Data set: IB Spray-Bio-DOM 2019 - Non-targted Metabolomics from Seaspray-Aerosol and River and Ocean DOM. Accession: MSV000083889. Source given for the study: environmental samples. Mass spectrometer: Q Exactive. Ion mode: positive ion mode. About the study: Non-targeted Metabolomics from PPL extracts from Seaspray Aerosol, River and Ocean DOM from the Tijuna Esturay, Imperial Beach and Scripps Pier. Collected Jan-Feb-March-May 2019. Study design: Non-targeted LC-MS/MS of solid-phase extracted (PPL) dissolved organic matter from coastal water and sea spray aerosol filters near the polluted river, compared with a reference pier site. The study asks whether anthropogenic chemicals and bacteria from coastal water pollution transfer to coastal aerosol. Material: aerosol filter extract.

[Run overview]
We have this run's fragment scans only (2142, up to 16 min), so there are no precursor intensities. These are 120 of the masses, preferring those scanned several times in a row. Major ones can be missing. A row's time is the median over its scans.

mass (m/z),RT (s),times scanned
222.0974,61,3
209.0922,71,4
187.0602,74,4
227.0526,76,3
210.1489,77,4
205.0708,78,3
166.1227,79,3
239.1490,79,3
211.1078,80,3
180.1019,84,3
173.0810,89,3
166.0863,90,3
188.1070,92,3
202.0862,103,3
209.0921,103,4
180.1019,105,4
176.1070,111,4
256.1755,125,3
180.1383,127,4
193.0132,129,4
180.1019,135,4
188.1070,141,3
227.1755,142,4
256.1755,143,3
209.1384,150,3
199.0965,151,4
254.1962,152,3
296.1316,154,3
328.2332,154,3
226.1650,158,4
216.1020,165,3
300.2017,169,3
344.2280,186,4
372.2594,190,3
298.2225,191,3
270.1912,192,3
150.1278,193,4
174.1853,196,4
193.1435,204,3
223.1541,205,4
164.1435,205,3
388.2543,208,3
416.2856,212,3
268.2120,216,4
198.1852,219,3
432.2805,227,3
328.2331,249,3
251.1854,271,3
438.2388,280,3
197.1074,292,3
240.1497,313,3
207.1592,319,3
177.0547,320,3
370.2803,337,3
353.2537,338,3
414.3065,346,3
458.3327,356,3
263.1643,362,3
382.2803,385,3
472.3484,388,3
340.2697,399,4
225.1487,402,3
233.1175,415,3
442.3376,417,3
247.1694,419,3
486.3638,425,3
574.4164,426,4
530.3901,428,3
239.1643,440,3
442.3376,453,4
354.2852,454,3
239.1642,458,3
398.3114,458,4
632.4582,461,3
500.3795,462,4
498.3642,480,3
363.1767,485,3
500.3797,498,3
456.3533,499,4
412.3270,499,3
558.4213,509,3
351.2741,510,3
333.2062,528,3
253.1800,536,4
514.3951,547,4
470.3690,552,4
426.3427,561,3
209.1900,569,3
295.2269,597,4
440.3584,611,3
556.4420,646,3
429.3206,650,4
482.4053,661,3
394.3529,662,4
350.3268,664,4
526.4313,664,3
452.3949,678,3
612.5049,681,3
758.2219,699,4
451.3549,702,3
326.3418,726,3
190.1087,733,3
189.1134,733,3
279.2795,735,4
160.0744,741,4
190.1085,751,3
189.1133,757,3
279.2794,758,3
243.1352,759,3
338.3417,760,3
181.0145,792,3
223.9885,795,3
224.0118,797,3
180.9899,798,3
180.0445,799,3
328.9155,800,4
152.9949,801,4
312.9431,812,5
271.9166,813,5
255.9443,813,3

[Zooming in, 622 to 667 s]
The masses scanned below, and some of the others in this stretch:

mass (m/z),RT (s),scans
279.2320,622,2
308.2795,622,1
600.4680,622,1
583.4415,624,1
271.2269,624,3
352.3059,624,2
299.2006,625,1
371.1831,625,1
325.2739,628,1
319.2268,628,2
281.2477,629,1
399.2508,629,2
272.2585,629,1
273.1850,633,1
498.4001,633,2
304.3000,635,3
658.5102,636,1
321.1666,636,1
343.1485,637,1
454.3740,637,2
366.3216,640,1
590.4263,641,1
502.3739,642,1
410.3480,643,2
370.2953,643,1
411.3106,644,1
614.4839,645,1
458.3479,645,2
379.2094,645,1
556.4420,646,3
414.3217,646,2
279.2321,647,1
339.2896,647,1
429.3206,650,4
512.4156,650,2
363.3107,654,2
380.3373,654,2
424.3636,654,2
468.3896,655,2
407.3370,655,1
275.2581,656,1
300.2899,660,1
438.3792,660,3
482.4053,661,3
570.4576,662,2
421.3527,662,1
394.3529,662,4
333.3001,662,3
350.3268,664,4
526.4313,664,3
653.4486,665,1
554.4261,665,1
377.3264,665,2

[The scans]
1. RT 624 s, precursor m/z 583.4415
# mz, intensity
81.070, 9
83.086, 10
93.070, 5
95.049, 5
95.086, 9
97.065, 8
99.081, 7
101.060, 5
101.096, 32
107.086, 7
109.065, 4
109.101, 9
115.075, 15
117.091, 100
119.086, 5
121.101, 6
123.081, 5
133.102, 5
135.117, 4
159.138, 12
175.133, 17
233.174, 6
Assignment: Composition C30H63O10+; not identified further. Likely class: Organooxygen compounds.
Peaks: 233.174: C12H25O4+ | 175.133: C9H19O3+ | 159.138: C9H19O2+ | 135.117: C10H15+ | 133.102: C10H13+ | 123.081: C8H11O+ | 121.101: C9H13+ | 119.086: C9H11+ | 117.091: C6H13O2+ | 115.075: C6H11O2+ | 109.101: C8H13+ | 109.065: C7H9O+ | 107.086: C8H11+ | 101.096: C6H13O+ | 101.060: C5H9O2+ | 99.081: C6H11O+ | 97.065: C6H9O+ | 95.086: C7H11+ | 95.049: C6H7O+ | 93.070: C7H9+ | 83.086: C6H11+ | 81.070: C6H9+

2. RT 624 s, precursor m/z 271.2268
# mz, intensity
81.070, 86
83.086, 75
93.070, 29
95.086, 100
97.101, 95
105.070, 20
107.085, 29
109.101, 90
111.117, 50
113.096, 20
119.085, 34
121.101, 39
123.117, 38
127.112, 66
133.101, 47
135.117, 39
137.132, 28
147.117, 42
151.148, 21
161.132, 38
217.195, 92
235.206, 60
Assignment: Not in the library, but it fragments like 12-Hydroxy lauric acid (O=C(O)CCCCCCCCCCCO) offset by +54.0470 = +C4H6. Likely C16H30O3, observed as [M+H]+. Treat the relationship as a lead only.
Peaks: 235.206: C16H27O+ (loss of 2 H2O) | 217.195: C16H25+ (loss of 3 H2O) | 151.148: C11H19+ (loss of C5H12O3) | 147.117: C11H15+ | 137.132: C10H17+ (loss of C6H14O3) | 135.117: C10H15+ | 133.101: C10H13+ | 127.112: C8H15O+ (loss of C8H16O2) | 123.117: C9H15+ (loss of C7H16O3) | 121.101: C9H13+ | 113.096: C7H13O+ (loss of C9H18O2) | 111.117: C8H15+ (loss of C8H16O3) | 109.101: C8H13+ (loss of C8H18O3) | 107.085: C8H11+ | 97.101: C7H13+ (loss of C9H18O3) | 95.086: C7H11+ (loss of C9H20O3) | 93.070: C7H9+ | 83.086: C6H11+ (loss of C10H20O3) | 81.070: C6H9+ (loss of C10H22O3)

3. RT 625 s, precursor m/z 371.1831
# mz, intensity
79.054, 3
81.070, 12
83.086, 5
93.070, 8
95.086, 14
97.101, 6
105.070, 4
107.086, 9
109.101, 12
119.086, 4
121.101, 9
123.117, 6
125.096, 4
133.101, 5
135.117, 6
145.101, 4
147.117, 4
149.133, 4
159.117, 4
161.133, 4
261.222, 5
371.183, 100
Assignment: Best ion formula, uncertain: C20H28NaO5+.
Peaks: 371.183: C20H28NaO5+ (precursor) | 161.133: C12H17+ | 159.117: C12H15+ | 149.133: C11H17+ | 147.117: C11H15+ | 145.101: C11H13+ | 135.117: C10H15+ | 133.101: C10H13+ | 125.096: C8H13O+ | 123.117: C9H15+ | 121.101: C9H13+ | 119.086: C9H11+ | 109.101: C8H13+ | 107.086: C8H11+ | 105.070: C8H9+ | 97.101: C7H13+ | 95.086: C7H11+ | 93.070: C7H9+ | 83.086: C6H11+ | 81.070: C6H9+ | 79.054: C6H7+

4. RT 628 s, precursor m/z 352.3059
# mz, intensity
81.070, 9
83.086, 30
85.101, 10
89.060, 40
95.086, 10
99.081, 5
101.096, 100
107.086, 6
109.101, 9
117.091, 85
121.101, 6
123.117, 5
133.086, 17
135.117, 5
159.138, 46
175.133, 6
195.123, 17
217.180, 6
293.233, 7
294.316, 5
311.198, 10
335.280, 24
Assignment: Neutral losses: NH3 to 335.280. Small ions: 133.086 C6H13O3+, 121.101 C9H13+, 117.091 C6H13O2+, 109.101 C8H13+, 107.086 C8H11+, 101.096 C6H13O+, 99.081 C6H11O+, 95.086 C7H11+, 89.060 C4H9O2+, 85.101 C6H13+, 83.086 C6H11+, 81.070 C6H9+. Possible markers: 133.086 (polyethylene glycol unit), 89.060 (polyethylene glycol unit). Formula: undetermined. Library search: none.

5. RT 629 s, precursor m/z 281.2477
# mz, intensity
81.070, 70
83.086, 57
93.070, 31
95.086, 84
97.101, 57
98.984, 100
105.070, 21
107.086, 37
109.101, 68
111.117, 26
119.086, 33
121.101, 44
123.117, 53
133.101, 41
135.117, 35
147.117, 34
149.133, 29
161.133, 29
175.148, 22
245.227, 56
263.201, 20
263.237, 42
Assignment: Composition C18H33O2+; not identified further.
Peaks: 263.237: C18H31O+ (loss of H2O) | 245.227: C18H29+ (loss of 2 H2O) | 149.133: C11H17+ (loss of C7H16O2) | 147.117: C11H15+ | 135.117: C10H15+ (loss of C8H18O2) | 133.101: C10H13+ | 123.117: C9H15+ (loss of C9H18O2) | 121.101: C9H13+ (loss of C9H20O2) | 119.086: C9H11+ | 111.117: C8H15+ (loss of C10H18O2) | 109.101: C8H13+ (loss of C10H20O2) | 107.086: C8H11+ (loss of C10H22O2) | 105.070: C8H9+ | 97.101: C7H13+ (loss of C11H20O2) | 95.086: C7H11+ (loss of C11H22O2) | 93.070: C7H9+ (loss of C11H24O2) | 83.086: C6H11+ (loss of C12H22O2) | 81.070: C6H9+

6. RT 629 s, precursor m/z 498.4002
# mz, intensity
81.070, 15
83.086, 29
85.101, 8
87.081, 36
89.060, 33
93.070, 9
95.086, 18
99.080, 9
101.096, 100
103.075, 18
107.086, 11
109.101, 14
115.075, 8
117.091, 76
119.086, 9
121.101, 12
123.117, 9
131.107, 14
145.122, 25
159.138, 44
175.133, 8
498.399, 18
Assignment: Ion C25H56NO8+, likely [M+NH4]+ of C25H52O8; structure open. This scan alone may not settle the call.
Peaks: 498.399: C25H56NO8+ (precursor) | 175.133: C9H19O3+ | 159.138: C9H19O2+ | 145.122: C8H17O2+ | 131.107: C7H15O2+ | 123.117: C9H15+ | 121.101: C9H13+ | 119.086: C9H11+ | 117.091: C6H13O2+ | 115.075: C6H11O2+ | 109.101: C8H13+ | 107.086: C8H11+ | 103.075: C5H11O2+ | 101.096: C6H13O+ | 99.080: C6H11O+ | 95.086: C7H11+ | 93.070: C7H9+ | 89.060: C4H9O2+ | 87.081: C5H11O+ | 85.101: C6H13+ | 83.086: C6H11+ | 81.070: C6H9+
Ranked candidates for C25H52O8 [M+NH4]+: CCCCCCCCOCCOCCOCCOCCOCCOCCOCCOC(C)C 29% | not listed 71%

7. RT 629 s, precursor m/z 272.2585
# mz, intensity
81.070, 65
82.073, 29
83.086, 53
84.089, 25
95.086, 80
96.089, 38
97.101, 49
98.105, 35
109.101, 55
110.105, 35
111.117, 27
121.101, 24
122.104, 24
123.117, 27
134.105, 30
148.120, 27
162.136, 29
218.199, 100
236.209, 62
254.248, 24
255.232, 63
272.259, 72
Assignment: Composition C16H34NO2+; not identified further.
Peaks: 272.259: C16H34NO2+ (precursor) | 255.232: C16H31O2+ (loss of NH3) | 254.248: C16H32NO+ (loss of H2O) | 123.117: C9H15+ | 121.101: C9H13+ | 111.117: C8H15+ (loss of C8H19NO2) | 109.101: C8H13+ | 97.101: C7H13+ (loss of C9H21NO2) | 95.086: C7H11+ | 83.086: C6H11+ (loss of C10H23NO2) | 81.070: C6H9+

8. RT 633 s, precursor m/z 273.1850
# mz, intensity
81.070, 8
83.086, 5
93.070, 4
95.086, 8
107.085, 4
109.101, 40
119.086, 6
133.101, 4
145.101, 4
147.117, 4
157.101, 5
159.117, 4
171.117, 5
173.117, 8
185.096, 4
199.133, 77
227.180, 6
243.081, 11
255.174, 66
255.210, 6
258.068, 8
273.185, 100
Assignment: Composition C18H25O2+; not identified further.
Peaks: 273.185: C18H25O2+ (precursor) | 255.174: C18H23O+ (loss of H2O) | 227.180: C17H23+ (loss of CH2O2) | 185.096: C13H13O+ (loss of C5H12O) | 171.117: C13H15+ (loss of C5H10O2) | 159.117: C12H15+ (loss of C6H10O2) | 157.101: C12H13+ (loss of C6H12O2) | 147.117: C11H15+ (loss of C7H10O2) | 145.101: C11H13+ (loss of C7H12O2) | 133.101: C10H13+ (loss of C8H12O2) | 119.086: C9H11+ (loss of C9H14O2) | 109.101: C8H13+ (loss of C10H12O2) | 107.085: C8H11+ (loss of C10H14O2) | 95.086: C7H11+ (loss of C11H14O2) | 93.070: C7H9+ (loss of C11H16O2) | 83.086: C6H11+ (loss of C12H14O2) | 81.070: C6H9+ (loss of C12H16O2)

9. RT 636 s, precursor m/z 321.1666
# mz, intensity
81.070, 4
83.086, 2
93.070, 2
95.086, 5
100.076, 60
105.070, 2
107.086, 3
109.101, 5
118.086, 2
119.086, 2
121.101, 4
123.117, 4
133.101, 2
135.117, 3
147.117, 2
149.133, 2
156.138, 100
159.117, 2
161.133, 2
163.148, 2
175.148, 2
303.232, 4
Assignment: Best ion formula, uncertain: C16H26NaO5+. The call may need more than this one scan. Much of the strong signal is not assigned to this ion.

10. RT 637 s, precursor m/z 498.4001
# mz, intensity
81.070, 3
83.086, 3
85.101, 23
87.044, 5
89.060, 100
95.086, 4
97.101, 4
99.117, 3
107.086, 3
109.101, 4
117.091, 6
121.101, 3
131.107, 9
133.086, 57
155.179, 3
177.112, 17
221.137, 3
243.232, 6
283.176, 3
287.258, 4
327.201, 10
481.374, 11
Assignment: [M+NH4]+ of C25H52O8; a weak lead is CCCCCCCCCCCOCCOCCOCCOCCOCCOCCOCCO or something close to it. Likely class: Organooxygen compounds.
Peaks: 481.374: C25H53O8+ (loss of NH3) | 327.201: C14H31O8+ (loss of C11H25N) | 243.232: C15H31O2+ | 177.112: C8H17O4+ | 133.086: C6H13O3+ | 131.107: C7H15O2+ | 117.091: C6H13O2+ | 109.101: C8H13+ | 97.101: C7H13+ | 95.086: C7H11+ | 89.060: C4H9O2+ | 87.044: C4H7O2+ | 85.101: C6H13+

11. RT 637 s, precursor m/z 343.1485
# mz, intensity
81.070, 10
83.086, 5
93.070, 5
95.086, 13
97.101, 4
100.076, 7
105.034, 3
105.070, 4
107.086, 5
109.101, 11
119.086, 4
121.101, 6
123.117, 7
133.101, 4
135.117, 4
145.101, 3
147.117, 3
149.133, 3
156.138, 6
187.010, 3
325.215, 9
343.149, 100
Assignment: Small ions: 156.138 C9H18NO+, 149.133 C11H17+, 147.117 C11H15+, 145.101 C11H13+, 135.117 C10H15+, 133.101 C10H13+, 123.117 C9H15+, 121.101 C9H13+, 119.086 C9H11+, 109.101 C8H13+, 107.086 C8H11+, 105.070 C8H9+, 100.076 C5H10NO+, 97.101 C7H13+, 95.086 C7H11+, 93.070 C7H9+, 83.086 C6H11+, 81.070 C6H9+. Formula: undetermined. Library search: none.

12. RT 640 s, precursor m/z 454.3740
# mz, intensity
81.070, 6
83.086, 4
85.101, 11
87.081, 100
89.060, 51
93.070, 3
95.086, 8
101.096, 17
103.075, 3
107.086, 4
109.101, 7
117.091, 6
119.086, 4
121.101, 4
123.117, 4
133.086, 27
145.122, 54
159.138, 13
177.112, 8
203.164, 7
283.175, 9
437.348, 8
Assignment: [M+NH4]+ of C23H48O7; a weak lead is CCCCCCCOCCOCCOCCOCCOCCOCCOCCCC or something close to it. Likely class: Organooxygen compounds.
Peaks: 437.348: C23H49O7+ (loss of NH3) | 283.175: C12H27O7+ (loss of C11H25N) | 203.164: C11H23O3+ | 177.112: C8H17O4+ | 159.138: C9H19O2+ | 145.122: C8H17O2+ | 133.086: C6H13O3+ | 123.117: C9H15+ | 121.101: C9H13+ | 117.091: C6H13O2+ | 109.101: C8H13+ | 107.086: C8H11+ | 101.096: C6H13O+ | 95.086: C7H11+ | 89.060: C4H9O2+ | 87.081: C5H11O+ | 85.101: C6H13+ | 81.070: C6H9+

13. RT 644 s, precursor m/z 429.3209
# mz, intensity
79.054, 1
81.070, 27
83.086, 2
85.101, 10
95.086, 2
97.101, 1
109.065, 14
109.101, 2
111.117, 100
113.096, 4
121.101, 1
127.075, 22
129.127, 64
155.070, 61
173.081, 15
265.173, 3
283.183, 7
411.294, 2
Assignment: Best ion formula, uncertain: C24H45O6+. Another ion of the same compound would help confirm this.
Peaks: 173.081: C8H13O4+ | 155.070: C8H11O3+ | 129.127: C8H17O+ | 127.075: C7H11O2+ | 111.117: C8H15+ | 109.065: C7H9O+ | 85.101: C6H13+ | 81.070: C6H9+

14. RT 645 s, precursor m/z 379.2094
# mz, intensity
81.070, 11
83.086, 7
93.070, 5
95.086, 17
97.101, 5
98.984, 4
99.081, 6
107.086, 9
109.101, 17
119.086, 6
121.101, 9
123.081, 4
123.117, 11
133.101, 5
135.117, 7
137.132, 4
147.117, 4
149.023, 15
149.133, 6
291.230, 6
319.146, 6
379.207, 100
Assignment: Best ion formula, uncertain: C19H32NaO6+. The call may need more than this one scan.
Peaks: 379.207: C19H32NaO6+ (precursor) | 291.230: C17H32NaO2+ (loss of C2O4) | 149.133: C11H17+ | 149.023: C8H5O3+ | 147.117: C11H15+ | 137.132: C10H17+ | 135.117: C10H15+ | 133.101: C10H13+ | 123.117: C9H15+ | 123.081: C8H11O+ | 121.101: C9H13+ | 119.086: C9H11+ | 109.101: C8H13+ | 107.086: C8H11+ | 99.081: C6H11O+ | 97.101: C7H13+ | 95.086: C7H11+ | 93.070: C7H9+ | 83.086: C6H11+ | 81.070: C6H9+

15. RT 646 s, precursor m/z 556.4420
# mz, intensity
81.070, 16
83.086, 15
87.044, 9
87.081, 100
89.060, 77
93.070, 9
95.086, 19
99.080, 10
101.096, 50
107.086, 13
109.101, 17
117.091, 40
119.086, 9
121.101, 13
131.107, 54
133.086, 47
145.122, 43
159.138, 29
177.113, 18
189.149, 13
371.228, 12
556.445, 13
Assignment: Best ion formula, uncertain: C28H62NO9+.
Peaks: 556.445: C28H62NO9+ (precursor) | 371.228: C16H35O9+ (loss of C12H27N) | 189.149: C10H21O3+ | 177.113: C8H17O4+ | 159.138: C9H19O2+ | 145.122: C8H17O2+ | 133.086: C6H13O3+ | 131.107: C7H15O2+ | 121.101: C9H13+ | 119.086: C9H11+ | 117.091: C6H13O2+ | 109.101: C8H13+ | 107.086: C8H11+ | 101.096: C6H13O+ | 99.080: C6H11O+ | 95.086: C7H11+ | 93.070: C7H9+ | 89.060: C4H9O2+ | 87.081: C5H11O+ | 87.044: C4H7O2+ | 83.086: C6H11+ | 81.070: C6H9+
Ranked candidates for C28H58O9 [M+NH4]+: Octaethylene glycol monododecyl ether, CCCCCCCCCCCCOCCOCCOCCOCCOCCOCCOCCOCCO 46% | not listed 54%

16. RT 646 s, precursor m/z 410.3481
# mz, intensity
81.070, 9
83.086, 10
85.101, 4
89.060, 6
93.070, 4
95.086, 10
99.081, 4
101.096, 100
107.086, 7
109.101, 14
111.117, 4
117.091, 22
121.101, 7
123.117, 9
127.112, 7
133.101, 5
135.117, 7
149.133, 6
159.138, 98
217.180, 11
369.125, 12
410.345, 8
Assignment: [M+NH4]+ of C21H44O6; a weak lead is 2-[2-[2-[2-(2-undecoxyethoxy)ethoxy]ethoxy]ethoxy]ethanol, CCCCCCCCCCCOCCOCCOCCOCCOCCO or something close to it. Likely class: Organooxygen compounds. This scan alone may not settle the call.
Peaks: 410.345: C21H48NO6+ (precursor) | 217.180: C12H25O3+ | 159.138: C9H19O2+ | 149.133: C11H17+ | 135.117: C10H15+ | 133.101: C10H13+ | 127.112: C8H15O+ | 123.117: C9H15+ | 121.101: C9H13+ | 117.091: C6H13O2+ | 111.117: C8H15+ | 109.101: C8H13+ | 107.086: C8H11+ | 101.096: C6H13O+ | 99.081: C6H11O+ | 95.086: C7H11+ | 93.070: C7H9+ | 85.101: C6H13+ | 83.086: C6H11+ | 81.070: C6H9+

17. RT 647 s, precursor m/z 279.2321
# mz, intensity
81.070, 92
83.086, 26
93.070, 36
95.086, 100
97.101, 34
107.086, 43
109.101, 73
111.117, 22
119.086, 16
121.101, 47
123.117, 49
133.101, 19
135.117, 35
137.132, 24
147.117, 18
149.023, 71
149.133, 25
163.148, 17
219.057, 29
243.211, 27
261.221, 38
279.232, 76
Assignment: Composition C18H31O2+; not identified further. Likely class: Fatty Acyls.
Peaks: 279.232: C18H31O2+ (precursor) | 261.221: C18H29O+ (loss of H2O) | 243.211: C18H27+ (loss of 2 H2O) | 163.148: C12H19+ (loss of C6H12O2) | 149.133: C11H17+ (loss of C7H14O2) | 147.117: C11H15+ (loss of C7H16O2) | 137.132: C10H17+ (loss of C8H14O2) | 135.117: C10H15+ (loss of C8H16O2) | 133.101: C10H13+ (loss of C8H18O2) | 123.117: C9H15+ (loss of C9H16O2) | 121.101: C9H13+ (loss of C9H18O2) | 119.086: C9H11+ (loss of C9H20O2) | 111.117: C8H15+ (loss of C10H16O2) | 109.101: C8H13+ (loss of C10H18O2) | 107.086: C8H11+ (loss of C10H20O2) | 97.101: C7H13+ (loss of C11H18O2) | 95.086: C7H11+ (loss of C11H20O2) | 93.070: C7H9+ (loss of C11H22O2) | 83.086: C6H11+ (loss of C12H20O2) | 81.070: C6H9+ (loss of C12H22O2)

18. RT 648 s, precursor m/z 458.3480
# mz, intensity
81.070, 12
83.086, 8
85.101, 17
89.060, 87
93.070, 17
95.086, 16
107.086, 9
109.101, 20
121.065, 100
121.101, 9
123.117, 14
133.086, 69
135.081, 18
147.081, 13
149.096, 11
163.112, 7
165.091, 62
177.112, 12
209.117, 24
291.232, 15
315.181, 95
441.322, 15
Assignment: Ion C25H48NO6+, likely [M+NH4]+ of C25H44O6; structure open. Likely class: Benzene and substituted derivatives.
Peaks: 441.322: C25H45O6+ (loss of NH3) | 315.181: C16H27O6+ (loss of C9H21N) | 209.117: C12H17O3+ | 165.091: C10H13O2+ | 163.112: C11H15O+ | 149.096: C10H13O+ | 147.081: C10H11O+ | 135.081: C9H11O+ | 123.117: C9H15+ | 121.101: C9H13+ | 121.065: C8H9O+ | 109.101: C8H13+ | 107.086: C8H11+ | 95.086: C7H11+ | 93.070: C7H9+ | 85.101: C6H13+ | 83.086: C6H11+ | 81.070: C6H9+
Ranked candidates for C25H44O6 [M+NH4]+: CCCCCCC(C)(C)c1ccc(OCCOCCOCCOCCOCCO)cc1 28% | CCCCCCCCCc1ccc(OCCOCCOCCOCCOCCO)cc1 14% | not listed 58%

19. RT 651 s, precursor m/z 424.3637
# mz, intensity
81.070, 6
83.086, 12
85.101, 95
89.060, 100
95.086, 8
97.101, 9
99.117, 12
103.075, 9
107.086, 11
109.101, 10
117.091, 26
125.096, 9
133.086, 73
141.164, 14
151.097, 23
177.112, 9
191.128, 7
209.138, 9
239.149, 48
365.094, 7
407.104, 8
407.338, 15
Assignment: Likely Laureth-5, CCCCCCCCCCCCOCCOCCOCCOCCOCCO or a close isomer (C22H46O6, [M+NH4]+). Likely class: Organooxygen compounds.
Peaks: 407.338: C22H47O6+ (loss of NH3) | 239.149: C10H23O6+ (loss of C12H27N) | 209.138: C9H21O5+ | 191.128: C9H19O4+ | 151.097: C6H15O4+ | 141.164: C10H21+ | 125.096: C8H13O+ | 117.091: C6H13O2+ | 109.101: C8H13+ | 107.086: C8H11+ | 103.075: C5H11O2+ | 99.117: C7H15+ | 97.101: C7H13+ | 95.086: C7H11+ | 85.101: C6H13+ | 83.086: C6H11+ | 81.070: C6H9+

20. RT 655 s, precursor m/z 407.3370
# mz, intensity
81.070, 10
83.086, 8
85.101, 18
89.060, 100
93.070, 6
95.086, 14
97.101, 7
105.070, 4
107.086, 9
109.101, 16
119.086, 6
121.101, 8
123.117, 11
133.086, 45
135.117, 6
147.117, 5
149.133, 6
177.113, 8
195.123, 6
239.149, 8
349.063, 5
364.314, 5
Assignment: Elutes with scan 19, and the two masses fit one molecule, C22H46O6, as [M+NH4]+ there and [M+H]+ here. [M+H]+ of C22H46O6; a weak lead is Laureth-5, CCCCCCCCCCCCOCCOCCOCCOCCOCCO or something close to it.
Peaks: 239.149: C10H23O6+ (loss of C12H24) | 195.123: C8H19O5+ | 149.133: C11H17+ | 147.117: C11H15+ | 135.117: C10H15+ | 123.117: C9H15+ | 121.101: C9H13+ | 119.086: C9H11+ | 109.101: C8H13+ | 107.086: C8H11+ | 105.070: C8H9+ | 97.101: C7H13+ | 95.086: C7H11+ | 93.070: C7H9+ | 85.101: C6H13+ | 83.086: C6H11+ | 81.070: C6H9+
Ranked candidates for C22H46O6 [M+H]+: Laureth-5, CCCCCCCCCCCCOCCOCCOCCOCCOCCO 18% | not listed 82%

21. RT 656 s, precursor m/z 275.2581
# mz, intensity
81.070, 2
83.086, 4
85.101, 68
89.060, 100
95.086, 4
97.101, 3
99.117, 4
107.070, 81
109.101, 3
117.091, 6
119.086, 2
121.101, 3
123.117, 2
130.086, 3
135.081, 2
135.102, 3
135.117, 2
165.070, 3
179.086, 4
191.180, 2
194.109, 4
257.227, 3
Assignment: Likely 2-(2-dodecoxyethoxy)ethanol, CCCCCCCCCCCCOCCOCCO or a close isomer (C16H34O3, [M+H]+). Likely class: Organooxygen compounds.
Peaks: 117.091: C6H13O2+ (loss of C10H22O) | 107.070: C4H11O3+ (loss of C12H24) | 85.101: C6H13+ (loss of C10H22O3)

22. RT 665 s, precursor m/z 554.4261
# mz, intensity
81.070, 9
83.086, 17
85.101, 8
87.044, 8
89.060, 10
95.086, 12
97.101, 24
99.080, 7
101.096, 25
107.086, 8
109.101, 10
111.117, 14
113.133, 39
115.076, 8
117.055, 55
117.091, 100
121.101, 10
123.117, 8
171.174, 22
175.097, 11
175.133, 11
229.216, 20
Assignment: Ion C28H60NO9+, likely [M+NH4]+ of C28H56O9; structure open.
Peaks: 229.216: C14H29O2+ | 175.133: C9H19O3+ | 175.097: C8H15O4+ | 171.174: C11H23O+ | 123.117: C9H15+ | 121.101: C9H13+ | 117.091: C6H13O2+ | 117.055: C5H9O3+ | 115.076: C6H11O2+ | 113.133: C8H17+ | 111.117: C8H15+ | 109.101: C8H13+ | 107.086: C8H11+ | 101.096: C6H13O+ | 99.080: C6H11O+ | 97.101: C7H13+ | 95.086: C7H11+ | 89.060: C4H9O2+ | 87.044: C4H7O2+ | 85.101: C6H13+ | 83.086: C6H11+ | 81.070: C6H9+

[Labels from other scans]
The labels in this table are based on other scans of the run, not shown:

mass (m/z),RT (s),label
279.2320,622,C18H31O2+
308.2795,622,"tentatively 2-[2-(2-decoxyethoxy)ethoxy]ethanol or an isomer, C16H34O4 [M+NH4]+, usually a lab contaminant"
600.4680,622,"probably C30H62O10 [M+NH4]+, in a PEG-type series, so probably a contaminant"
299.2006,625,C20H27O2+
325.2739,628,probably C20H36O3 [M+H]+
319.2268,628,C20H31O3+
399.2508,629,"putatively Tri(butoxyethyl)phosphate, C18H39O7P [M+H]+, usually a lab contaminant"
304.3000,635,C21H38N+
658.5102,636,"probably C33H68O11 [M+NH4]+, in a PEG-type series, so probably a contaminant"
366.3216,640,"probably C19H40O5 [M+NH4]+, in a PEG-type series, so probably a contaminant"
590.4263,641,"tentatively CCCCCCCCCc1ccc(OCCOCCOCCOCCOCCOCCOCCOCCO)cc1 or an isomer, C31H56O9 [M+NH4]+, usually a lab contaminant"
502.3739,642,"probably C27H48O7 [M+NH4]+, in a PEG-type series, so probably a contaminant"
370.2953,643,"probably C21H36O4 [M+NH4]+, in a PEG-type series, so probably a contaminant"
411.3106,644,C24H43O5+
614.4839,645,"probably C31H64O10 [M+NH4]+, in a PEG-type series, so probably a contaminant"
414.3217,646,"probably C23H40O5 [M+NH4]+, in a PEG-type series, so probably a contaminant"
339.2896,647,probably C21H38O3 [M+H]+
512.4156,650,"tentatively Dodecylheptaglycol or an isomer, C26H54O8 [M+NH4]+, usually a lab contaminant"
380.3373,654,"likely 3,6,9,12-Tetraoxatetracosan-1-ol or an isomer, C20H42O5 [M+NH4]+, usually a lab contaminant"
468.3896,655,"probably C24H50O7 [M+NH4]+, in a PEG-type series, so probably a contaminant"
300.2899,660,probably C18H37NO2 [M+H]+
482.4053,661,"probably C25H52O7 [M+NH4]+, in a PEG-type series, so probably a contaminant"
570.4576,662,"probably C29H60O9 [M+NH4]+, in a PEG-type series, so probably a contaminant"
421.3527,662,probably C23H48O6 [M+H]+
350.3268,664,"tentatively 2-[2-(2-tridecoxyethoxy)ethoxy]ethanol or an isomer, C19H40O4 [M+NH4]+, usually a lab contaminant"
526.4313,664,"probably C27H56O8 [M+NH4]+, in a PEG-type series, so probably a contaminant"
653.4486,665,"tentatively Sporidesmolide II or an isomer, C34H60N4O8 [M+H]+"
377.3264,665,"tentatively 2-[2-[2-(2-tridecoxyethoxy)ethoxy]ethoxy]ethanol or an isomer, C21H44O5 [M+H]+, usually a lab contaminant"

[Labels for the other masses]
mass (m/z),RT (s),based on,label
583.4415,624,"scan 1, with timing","probably [M+H]+ of the molecule that gives 600.4680 (C30H62O10), in a PEG-type series, so probably a contaminant"
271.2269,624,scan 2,probably C16H30O3 [M+H]+
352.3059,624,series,"likely an ethoxylated polymer, one of a series 44.026 Da apart in neutral mass"
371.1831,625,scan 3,tentatively C20H28NaO5+
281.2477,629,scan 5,C18H33O2+
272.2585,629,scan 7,C16H34NO2+
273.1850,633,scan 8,C18H25O2+
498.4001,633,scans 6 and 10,"tentatively CCCCCCCCCCCOCCOCCOCCOCCOCCOCCOCCO or an isomer, C25H52O8 [M+NH4]+, usually a lab contaminant"
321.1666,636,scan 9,tentatively C16H26NaO5+ (the spectrum may be mixed)
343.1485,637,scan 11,unassigned
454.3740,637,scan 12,"tentatively CCCCCCCOCCOCCOCCOCCOCCOCCOCCCC or an isomer, C23H48O7 [M+NH4]+, usually a lab contaminant"
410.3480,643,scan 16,"tentatively 2-[2-[2-[2-(2-undecoxyethoxy)ethoxy]ethoxy]ethoxy]ethanol or an isomer, C21H44O6 [M+NH4]+, usually a lab contaminant"
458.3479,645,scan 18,"probably C25H44O6 [M+NH4]+, in a PEG-type series, so probably a contaminant"
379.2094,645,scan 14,tentatively C19H32NaO6+
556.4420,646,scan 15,"tentatively C28H62NO9+, in a PEG-type series, so probably a contaminant"
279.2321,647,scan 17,C18H31O2+
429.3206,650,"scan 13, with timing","tentatively C24H45O6+, though it may just be [M+Na]+ of the molecule that gives 424.3636 (likely Laureth-5 or an isomer), usually a lab contaminant"
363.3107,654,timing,"probably [M+H]+ of the molecule that gives 380.3373 (likely 3,6,9,12-Tetraoxatetracosan-1-ol or an isomer), usually a lab contaminant"
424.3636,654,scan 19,"likely Laureth-5 or an isomer, C22H46O6 [M+NH4]+, usually a lab contaminant"
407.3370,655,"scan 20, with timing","probably [M+H]+ of the molecule that gives 424.3636 (likely Laureth-5 or an isomer), usually a lab contaminant"
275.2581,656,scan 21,"likely 2-(2-dodecoxyethoxy)ethanol or an isomer, C16H34O3 [M+H]+, usually a lab contaminant"
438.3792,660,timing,probably [M+NH4]+ of the molecule that gives 421.3527 (C23H48O6)
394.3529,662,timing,"probably [M+NH4]+ of the molecule that gives 377.3264 (C21H44O5), usually a lab contaminant"
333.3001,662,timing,"probably [M+H]+ of the molecule that gives 350.3268 (tentatively 2-[2-(2-tridecoxyethoxy)ethoxy]ethanol or an isomer), usually a lab contaminant"
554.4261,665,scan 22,probably C28H56O9 [M+NH4]+

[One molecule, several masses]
- At 622 s, 2 masses probably come from one molecule, C30H62O10, in a PEG-type series, so probably a contaminant: 600.4680 [M+NH4]+ and 583.4415 [M+H]+.
- At 654 s, 2 masses probably come from one molecule, likely 3,6,9,12-Tetraoxatetracosan-1-ol or an isomer (C20H42O5), usually a lab contaminant: 380.3373 [M+NH4]+ and 363.3107 [M+H]+.
- At 654 s, 2 masses probably come from one molecule, likely Laureth-5 or an isomer (C22H46O6), usually a lab contaminant: 424.3636 [M+NH4]+ and 407.3370 [M+H]+.
- At 662 s, 2 masses probably come from one molecule, C23H48O6: 421.3527 [M+H]+ and 438.3792 [M+NH4]+.
- At 664 s, 2 masses probably come from one molecule, tentatively 2-[2-(2-tridecoxyethoxy)ethoxy]ethanol or an isomer (C19H40O4), usually a lab contaminant: 350.3268 [M+NH4]+ and 333.3001 [M+H]+.
- At 665 s, 2 masses probably come from one molecule, tentatively 2-[2-[2-(2-tridecoxyethoxy)ethoxy]ethoxy]ethanol or an isomer (C21H44O5), usually a lab contaminant: 377.3264 [M+H]+ and 394.3529 [M+NH4]+.